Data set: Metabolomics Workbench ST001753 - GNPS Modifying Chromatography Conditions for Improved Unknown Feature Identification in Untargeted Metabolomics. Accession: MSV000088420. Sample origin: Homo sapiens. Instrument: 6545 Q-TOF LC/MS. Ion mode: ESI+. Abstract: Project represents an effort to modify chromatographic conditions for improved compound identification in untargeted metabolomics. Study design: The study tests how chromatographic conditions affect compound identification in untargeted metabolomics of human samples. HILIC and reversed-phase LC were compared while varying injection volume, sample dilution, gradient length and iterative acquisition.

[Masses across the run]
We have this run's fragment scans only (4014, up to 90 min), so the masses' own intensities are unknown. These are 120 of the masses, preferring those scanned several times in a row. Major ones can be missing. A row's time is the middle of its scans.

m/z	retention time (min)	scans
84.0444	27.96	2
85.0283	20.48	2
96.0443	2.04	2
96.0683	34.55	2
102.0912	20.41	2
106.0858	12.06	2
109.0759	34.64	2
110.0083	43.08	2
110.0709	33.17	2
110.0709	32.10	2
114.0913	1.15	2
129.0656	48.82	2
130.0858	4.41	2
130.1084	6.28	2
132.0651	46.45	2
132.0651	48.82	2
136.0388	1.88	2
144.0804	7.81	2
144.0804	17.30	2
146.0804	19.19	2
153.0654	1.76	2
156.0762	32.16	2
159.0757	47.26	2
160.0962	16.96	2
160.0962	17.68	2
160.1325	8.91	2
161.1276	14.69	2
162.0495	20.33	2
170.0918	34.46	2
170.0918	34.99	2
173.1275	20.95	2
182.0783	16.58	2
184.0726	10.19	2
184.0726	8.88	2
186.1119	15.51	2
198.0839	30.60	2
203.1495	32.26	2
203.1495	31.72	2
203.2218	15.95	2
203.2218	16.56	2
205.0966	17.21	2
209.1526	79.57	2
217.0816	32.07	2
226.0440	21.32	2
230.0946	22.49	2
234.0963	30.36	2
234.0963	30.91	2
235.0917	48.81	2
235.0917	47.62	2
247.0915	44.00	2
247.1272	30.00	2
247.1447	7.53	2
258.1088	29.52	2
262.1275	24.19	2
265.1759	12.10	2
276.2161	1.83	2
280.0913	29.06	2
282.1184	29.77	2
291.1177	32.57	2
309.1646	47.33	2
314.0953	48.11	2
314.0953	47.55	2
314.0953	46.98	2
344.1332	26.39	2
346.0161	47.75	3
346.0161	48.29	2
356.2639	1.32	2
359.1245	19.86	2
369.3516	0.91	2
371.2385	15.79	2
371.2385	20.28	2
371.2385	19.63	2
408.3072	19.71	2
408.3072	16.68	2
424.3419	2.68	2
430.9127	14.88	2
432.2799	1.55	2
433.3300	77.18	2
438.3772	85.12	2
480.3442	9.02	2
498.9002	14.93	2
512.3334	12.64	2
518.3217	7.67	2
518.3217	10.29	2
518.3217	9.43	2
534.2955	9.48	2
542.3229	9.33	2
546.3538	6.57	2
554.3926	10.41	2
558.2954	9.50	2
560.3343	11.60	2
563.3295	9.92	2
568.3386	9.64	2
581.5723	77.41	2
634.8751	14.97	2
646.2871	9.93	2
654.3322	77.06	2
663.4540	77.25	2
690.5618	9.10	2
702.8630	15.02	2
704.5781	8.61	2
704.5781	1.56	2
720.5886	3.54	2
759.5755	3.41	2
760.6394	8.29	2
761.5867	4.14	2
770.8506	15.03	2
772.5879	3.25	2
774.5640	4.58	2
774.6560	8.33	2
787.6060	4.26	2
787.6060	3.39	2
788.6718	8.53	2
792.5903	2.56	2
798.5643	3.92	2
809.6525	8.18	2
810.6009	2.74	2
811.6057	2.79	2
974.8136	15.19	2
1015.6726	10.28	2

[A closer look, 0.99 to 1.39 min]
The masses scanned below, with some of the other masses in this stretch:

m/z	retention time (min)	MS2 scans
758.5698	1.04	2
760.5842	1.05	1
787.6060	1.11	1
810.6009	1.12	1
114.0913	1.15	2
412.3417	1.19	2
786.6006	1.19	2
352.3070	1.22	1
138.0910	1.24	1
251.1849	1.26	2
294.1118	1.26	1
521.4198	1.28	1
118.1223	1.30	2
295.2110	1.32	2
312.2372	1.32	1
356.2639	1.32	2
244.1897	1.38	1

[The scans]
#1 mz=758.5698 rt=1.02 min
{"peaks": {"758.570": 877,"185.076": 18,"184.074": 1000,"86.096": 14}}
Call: C42H81NO8P+; most likely C42H80NO8P as [M+H]+. No structure assigned. Estimated probability 0.94. Class: Glycerophospholipids.
Assigned peaks:
  184.074 C5H15NO4P+
  758.570 precursor

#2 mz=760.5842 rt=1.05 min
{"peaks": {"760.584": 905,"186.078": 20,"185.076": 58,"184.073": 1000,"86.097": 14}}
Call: C42H83NO8P+; most likely C42H82NO8P as [M+H]+. No structure assigned. Estimated probability 0.98. Class: Glycerophospholipids.
Assigned peaks:
  184.073 C5H15NO4P+
  760.584 precursor

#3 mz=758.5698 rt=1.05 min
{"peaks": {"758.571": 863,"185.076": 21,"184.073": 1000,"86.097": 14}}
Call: C42H81NO8P+; most likely C42H80NO8P as [M+H]+. No structure assigned. Estimated probability 0.94. Class: Glycerophospholipids.
Assigned peaks:
  184.073 C5H15NO4P+
  758.571 precursor

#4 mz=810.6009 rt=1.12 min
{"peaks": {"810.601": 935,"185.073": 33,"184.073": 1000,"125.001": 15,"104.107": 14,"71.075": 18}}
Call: [M+H]+ of PC 38:4, C46H84NO8P (rule-based lipid annotation).
Assigned peaks:
  184.073 C5H15NO4P+
  810.601 precursor

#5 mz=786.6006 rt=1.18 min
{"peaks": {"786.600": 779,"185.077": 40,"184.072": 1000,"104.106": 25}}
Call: The ion is C44H85NO8P+. Estimated probability 1.00.
Assigned peaks:
  184.072 C5H15NO4P+
  786.600 precursor

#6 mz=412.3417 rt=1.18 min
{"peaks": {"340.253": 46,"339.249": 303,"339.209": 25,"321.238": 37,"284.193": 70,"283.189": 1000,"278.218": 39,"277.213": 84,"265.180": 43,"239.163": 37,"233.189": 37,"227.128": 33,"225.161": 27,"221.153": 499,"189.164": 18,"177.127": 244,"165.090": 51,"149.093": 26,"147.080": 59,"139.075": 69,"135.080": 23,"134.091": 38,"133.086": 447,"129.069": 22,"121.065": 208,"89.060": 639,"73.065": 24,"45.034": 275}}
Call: C24H46NO4+; most likely C24H42O4 as [M+NH4]+. No structure assigned. Estimated probability 0.95.
Assigned peaks:
  45.034 C2H5O+
  121.065 C8H9O+
  139.075 C8H11O2+
  147.080 C10H11O+
  177.127 C12H17O+
  221.153 C14H21O2+
  283.189 C16H27O4+

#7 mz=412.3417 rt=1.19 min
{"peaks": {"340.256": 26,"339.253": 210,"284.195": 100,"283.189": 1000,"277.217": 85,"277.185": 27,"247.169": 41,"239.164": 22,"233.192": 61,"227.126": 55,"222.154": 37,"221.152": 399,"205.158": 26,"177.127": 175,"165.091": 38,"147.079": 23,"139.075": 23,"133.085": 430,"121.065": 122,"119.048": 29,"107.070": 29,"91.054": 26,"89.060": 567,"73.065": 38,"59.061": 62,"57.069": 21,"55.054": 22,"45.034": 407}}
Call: C24H46NO4+; most likely C24H42O4 as [M+NH4]+. No structure assigned. Estimated probability 0.95.
Assigned peaks:
  45.034 C2H5O+
  121.065 C8H9O+
  177.127 C12H17O+
  221.152 C14H21O2+
  227.126 C12H19O4+
  283.189 C16H27O4+
  339.253 C20H35O4+ (loss of C4H11N)

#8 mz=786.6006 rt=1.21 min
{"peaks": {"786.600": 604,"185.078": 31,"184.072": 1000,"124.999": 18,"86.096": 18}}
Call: The ion is C44H85NO8P+. Estimated probability 1.00.
Assigned peaks:
  184.072 C5H15NO4P+
  786.600 precursor

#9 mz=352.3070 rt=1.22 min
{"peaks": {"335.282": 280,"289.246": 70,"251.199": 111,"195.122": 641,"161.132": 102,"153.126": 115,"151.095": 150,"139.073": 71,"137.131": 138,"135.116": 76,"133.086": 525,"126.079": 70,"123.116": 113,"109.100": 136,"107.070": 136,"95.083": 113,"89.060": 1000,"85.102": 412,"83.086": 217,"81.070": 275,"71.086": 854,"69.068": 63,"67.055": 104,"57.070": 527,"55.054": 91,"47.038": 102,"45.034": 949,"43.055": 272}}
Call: Neutral losses: NH3 to 335.282. By mass alone: 137.131 C10H17+, 135.116 C10H15+, 123.116 C9H15+, 107.070 C4H11O3+, 89.060 C4H9O2+, 85.102 C6H13+, 83.086 C6H11+, 81.070 C6H9+, 71.086 C5H11+, 67.055 C5H7+, 57.070 C4H9+, 55.054 C4H7+, 45.034 C2H5O+. Possible markers: 89.060 (polyethylene glycol unit).

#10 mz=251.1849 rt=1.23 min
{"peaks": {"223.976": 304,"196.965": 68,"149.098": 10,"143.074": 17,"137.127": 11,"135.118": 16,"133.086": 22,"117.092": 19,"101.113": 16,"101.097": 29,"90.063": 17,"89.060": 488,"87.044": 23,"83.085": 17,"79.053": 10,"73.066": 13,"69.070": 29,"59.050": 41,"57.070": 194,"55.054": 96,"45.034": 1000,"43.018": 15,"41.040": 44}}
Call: C12H27O5+; most likely C12H26O5 as [M+H]+. No structure assigned. Estimated probability 0.91.
Structure candidates for C12H26O5 [M+H]+, most likely first:
  Tetraethyleneglycol monobutyl ether, CCCCOCCOCCOCCOCCO 0.33
  something else 0.67
Assigned peaks:
  45.034 C2H5O+
  55.054 C4H7+
  57.070 C4H9+
  59.050 C3H7O+
  89.060 C4H9O2+

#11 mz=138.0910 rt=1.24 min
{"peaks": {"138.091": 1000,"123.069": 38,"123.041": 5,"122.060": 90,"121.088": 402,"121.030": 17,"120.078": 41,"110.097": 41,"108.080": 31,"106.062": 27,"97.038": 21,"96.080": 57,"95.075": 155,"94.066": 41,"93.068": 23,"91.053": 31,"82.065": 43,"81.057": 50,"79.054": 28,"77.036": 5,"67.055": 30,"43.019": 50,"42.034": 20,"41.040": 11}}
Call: The ion is C8H12NO+. Estimated probability 0.99.
Structure candidates, most likely first:
  2,4,6-Trimethylpyridine 1-oxide, Cc1cc(C)[n+]([O-])c(C)c1 as [M+H]+ 0.17
  1-hydroxy-3,4,5-trimethylpyridin-1-ium, Cc1c[n+](O)cc(C)c1C as [M]+ 0.09
  1-hydroxy-2,3,4-trimethylpyridin-1-ium, Cc1cc[n+](O)c(C)c1C as [M]+ 0.09
  1-hydroxy-2,3,6-trimethylpyridin-1-ium, Cc1ccc(C)[n+](O)c1C as [M]+ 0.08
  2,4,5-trimethyl-1-oxidopyridin-1-ium, Cc1cc(C)[n+]([O-])cc1C as [M+H]+ 0.04
  something else 0.53
Assigned peaks:
  42.034 C2H4N+ (loss of C6H8O)
  79.054 C6H7+ (loss of C2H5NO)
  82.065 C5H8N+ (loss of C3H4O)
  94.066 C6H8N+ (loss of C2H4O)
  108.080 C7H10N+ (loss of CH2O)
  110.097 C7H12N+ (loss of CO)
  121.088 C8H11N+•
  122.060 C7H8NO+ (loss of CH4)
  138.091 precursor

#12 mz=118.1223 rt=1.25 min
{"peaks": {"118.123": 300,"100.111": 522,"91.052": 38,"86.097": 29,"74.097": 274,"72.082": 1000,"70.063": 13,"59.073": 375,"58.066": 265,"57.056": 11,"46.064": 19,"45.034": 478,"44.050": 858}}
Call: Neutral formula C6H15NO ([M+H]+); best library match N,N-Diethylethanolamine, SMILES CCN(CC)CCO. Isomers are not excluded.
Assigned peaks:
  44.050 C2H6N+ (loss of C4H10O)
  45.034 C2H5O+ (loss of C4H11N)
  46.064 C2H8N+ (loss of C4H8O)
  58.066 C3H8N+ (loss of C3H8O)
  74.097 C4H12N+ (loss of C2H4O)
  100.111 C6H14N+ (loss of H2O)
  118.123 precursor

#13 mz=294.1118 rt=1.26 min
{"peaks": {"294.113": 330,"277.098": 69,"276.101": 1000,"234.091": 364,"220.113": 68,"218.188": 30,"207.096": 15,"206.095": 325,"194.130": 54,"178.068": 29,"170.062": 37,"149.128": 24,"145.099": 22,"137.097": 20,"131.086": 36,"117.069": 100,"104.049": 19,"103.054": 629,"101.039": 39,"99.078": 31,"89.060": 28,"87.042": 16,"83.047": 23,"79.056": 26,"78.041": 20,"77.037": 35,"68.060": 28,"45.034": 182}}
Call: Formula C18H15NO3, ion [M+H]+. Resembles oxaprozin (O=C(O)CCc1nc(-c2ccccc2)c(-c2ccccc2)o1) but not peak for peak; possibly an isomer.
Assigned peaks:
  103.054 C8H7+
  117.069 C9H9+
  206.095 C15H12N+ (loss of C3H4O3)
  234.091 C16H12NO+ (loss of C2H4O2)
  276.101 C18H14NO2+ (loss of H2O)
  294.113 precursor

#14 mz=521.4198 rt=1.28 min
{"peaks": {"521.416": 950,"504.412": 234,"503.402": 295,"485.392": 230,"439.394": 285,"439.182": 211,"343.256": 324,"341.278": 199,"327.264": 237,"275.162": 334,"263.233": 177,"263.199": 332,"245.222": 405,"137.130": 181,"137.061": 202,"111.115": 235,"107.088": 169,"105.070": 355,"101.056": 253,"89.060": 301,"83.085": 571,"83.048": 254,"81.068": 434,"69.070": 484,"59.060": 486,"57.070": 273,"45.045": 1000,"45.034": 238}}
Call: By mass alone: 105.070 C8H9+, 89.060 C4H9O2+, 83.085 C6H11+, 69.070 C5H9+, 59.060 C2H7N2+, 57.070 C4H9+, 45.034 C2H5O+. Possible markers: 89.060 (polyethylene glycol unit).

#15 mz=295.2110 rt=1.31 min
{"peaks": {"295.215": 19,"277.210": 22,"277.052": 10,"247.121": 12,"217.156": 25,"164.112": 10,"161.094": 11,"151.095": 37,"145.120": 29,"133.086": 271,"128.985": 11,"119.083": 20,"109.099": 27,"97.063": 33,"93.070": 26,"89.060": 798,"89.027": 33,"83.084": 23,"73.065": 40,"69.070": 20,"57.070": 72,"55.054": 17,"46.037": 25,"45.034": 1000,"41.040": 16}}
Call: Tentatively 2-[2-[2-[2-(2-butoxyethoxy)ethoxy]ethoxy]ethoxy]ethanol, CCCCOCCOCCOCCOCCOCCO (C14H30O6, [M+H]+). Estimated probability 0.65.
Structure candidates for C14H30O6 [M+H]+, most likely first:
  2-[2-[2-[2-(2-butoxyethoxy)ethoxy]ethoxy]ethoxy]ethanol, CCCCOCCOCCOCCOCCOCCO 0.65
  something else 0.35
Assigned peaks:
  45.034 C2H5O+
  57.070 C4H9+
  89.060 C4H9O2+
  133.086 C6H13O3+

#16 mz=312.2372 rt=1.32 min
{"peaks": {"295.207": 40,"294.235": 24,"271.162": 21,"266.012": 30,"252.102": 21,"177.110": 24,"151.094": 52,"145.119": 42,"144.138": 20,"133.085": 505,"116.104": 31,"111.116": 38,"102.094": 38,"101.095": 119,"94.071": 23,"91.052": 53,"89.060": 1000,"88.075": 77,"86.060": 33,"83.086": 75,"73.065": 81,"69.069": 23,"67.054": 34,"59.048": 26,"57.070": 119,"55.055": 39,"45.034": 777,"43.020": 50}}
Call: Comes out with scan 15, and the two masses fit one molecule, C14H30O6, as [M+H]+ there and [M+NH4]+ here. That would make the ion C14H34NO6+.
Structure candidates for C14H30O6 [M+NH4]+, most likely first:
  2-[2-[2-[2-(2-butoxyethoxy)ethoxy]ethoxy]ethoxy]ethanol, CCCCOCCOCCOCCOCCOCCO 0.46
  something else 0.54
Assigned peaks:
  45.034 C2H5O+
  57.070 C4H9+
  73.065 C4H9O+
  83.086 C6H11+
  89.060 C4H9O2+
  133.085 C6H13O3+

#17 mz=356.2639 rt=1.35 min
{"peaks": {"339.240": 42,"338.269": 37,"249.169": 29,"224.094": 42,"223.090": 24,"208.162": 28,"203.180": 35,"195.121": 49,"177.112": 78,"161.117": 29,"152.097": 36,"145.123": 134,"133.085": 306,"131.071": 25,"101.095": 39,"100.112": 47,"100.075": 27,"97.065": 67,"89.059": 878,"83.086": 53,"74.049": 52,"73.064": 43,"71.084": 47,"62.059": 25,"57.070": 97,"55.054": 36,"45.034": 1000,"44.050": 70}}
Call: Tentatively CCCCOCCOCCOCCOCCOCCOCCO (C16H34O7, [M+NH4]+). Estimated probability 0.69. Class: Organooxygen compounds.
Structure candidates for C16H34O7 [M+NH4]+, most likely first:
  CCCCOCCOCCOCCOCCOCCOCCO 0.69
  something else 0.31
Assigned peaks:
  45.034 C2H5O+
  57.070 C4H9+
  71.084 C5H11+
  73.064 C4H9O+
  83.086 C6H11+
  89.059 C4H9O2+
  97.065 C6H9O+
  133.085 C6H13O3+
  145.123 C8H17O2+
  177.112 C8H17O4+

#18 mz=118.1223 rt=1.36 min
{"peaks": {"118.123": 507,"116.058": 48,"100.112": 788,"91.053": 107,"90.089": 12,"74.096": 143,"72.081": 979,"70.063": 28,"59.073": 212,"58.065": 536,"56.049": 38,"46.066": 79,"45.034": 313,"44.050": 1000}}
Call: N,N-Diethylethanolamine, C6H15NO, [M+H]+, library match (level 2). SMILES CCN(CC)CCO.
Assigned peaks:
  44.050 C2H6N+ (loss of C4H10O)
  45.034 C2H5O+ (loss of C4H11N)
  46.066 C2H8N+ (loss of C4H8O)
  56.049 C3H6N+
  58.065 C3H8N+ (loss of C3H8O)
  72.081 C4H10N+ (loss of C2H6O)
  74.096 C4H12N+ (loss of C2H4O)
  100.112 C6H14N+ (loss of H2O)
  118.123 precursor

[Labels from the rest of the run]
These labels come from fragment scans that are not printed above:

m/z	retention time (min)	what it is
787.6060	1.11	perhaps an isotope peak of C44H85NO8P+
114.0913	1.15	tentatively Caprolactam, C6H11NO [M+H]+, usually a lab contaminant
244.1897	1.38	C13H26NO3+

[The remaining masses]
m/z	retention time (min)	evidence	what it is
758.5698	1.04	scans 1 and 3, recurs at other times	probably C42H80NO8P [M+H]+ (perhaps background, or a peak's tail)
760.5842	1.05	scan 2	probably C42H82NO8P [M+H]+
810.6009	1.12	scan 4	PC 38:4, C46H84NO8P [M+H]+
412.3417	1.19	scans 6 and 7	probably C24H42O4 [M+NH4]+
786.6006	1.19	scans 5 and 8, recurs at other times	C44H85NO8P+ (perhaps background, or a peak's tail)
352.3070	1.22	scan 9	unknown
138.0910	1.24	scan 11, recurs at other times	C8H12NO+ (perhaps background, or a peak's tail)
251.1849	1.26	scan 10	probably C12H26O5 [M+H]+
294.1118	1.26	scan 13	tentatively oxaprozin or an isomer, C18H15NO3 [M+H]+
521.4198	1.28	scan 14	unknown
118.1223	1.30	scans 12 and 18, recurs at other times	putatively N,N-Diethylethanolamine, C6H15NO [M+H]+, usually a lab contaminant (perhaps background, or a peak's tail)
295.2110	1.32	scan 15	tentatively 2-[2-[2-[2-(2-butoxyethoxy)ethoxy]ethoxy]ethoxy]ethanol, C14H30O6 [M+H]+, usually a lab contaminant
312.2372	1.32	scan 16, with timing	probably [M+NH4]+ of the molecule that gives 295.2110 (C14H30O6), usually a lab contaminant
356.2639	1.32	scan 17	tentatively CCCCOCCOCCOCCOCCOCCOCCO, C16H34O7 [M+NH4]+, usually a lab contaminant

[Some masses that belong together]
- At 1.32 min, 2 masses probably come from one molecule, tentatively 2-[2-[2-[2-(2-butoxyethoxy)ethoxy]ethoxy]ethoxy]ethanol (C14H30O6), usually a lab contaminant: 295.2110 [M+H]+ and 312.2372 [M+NH4]+.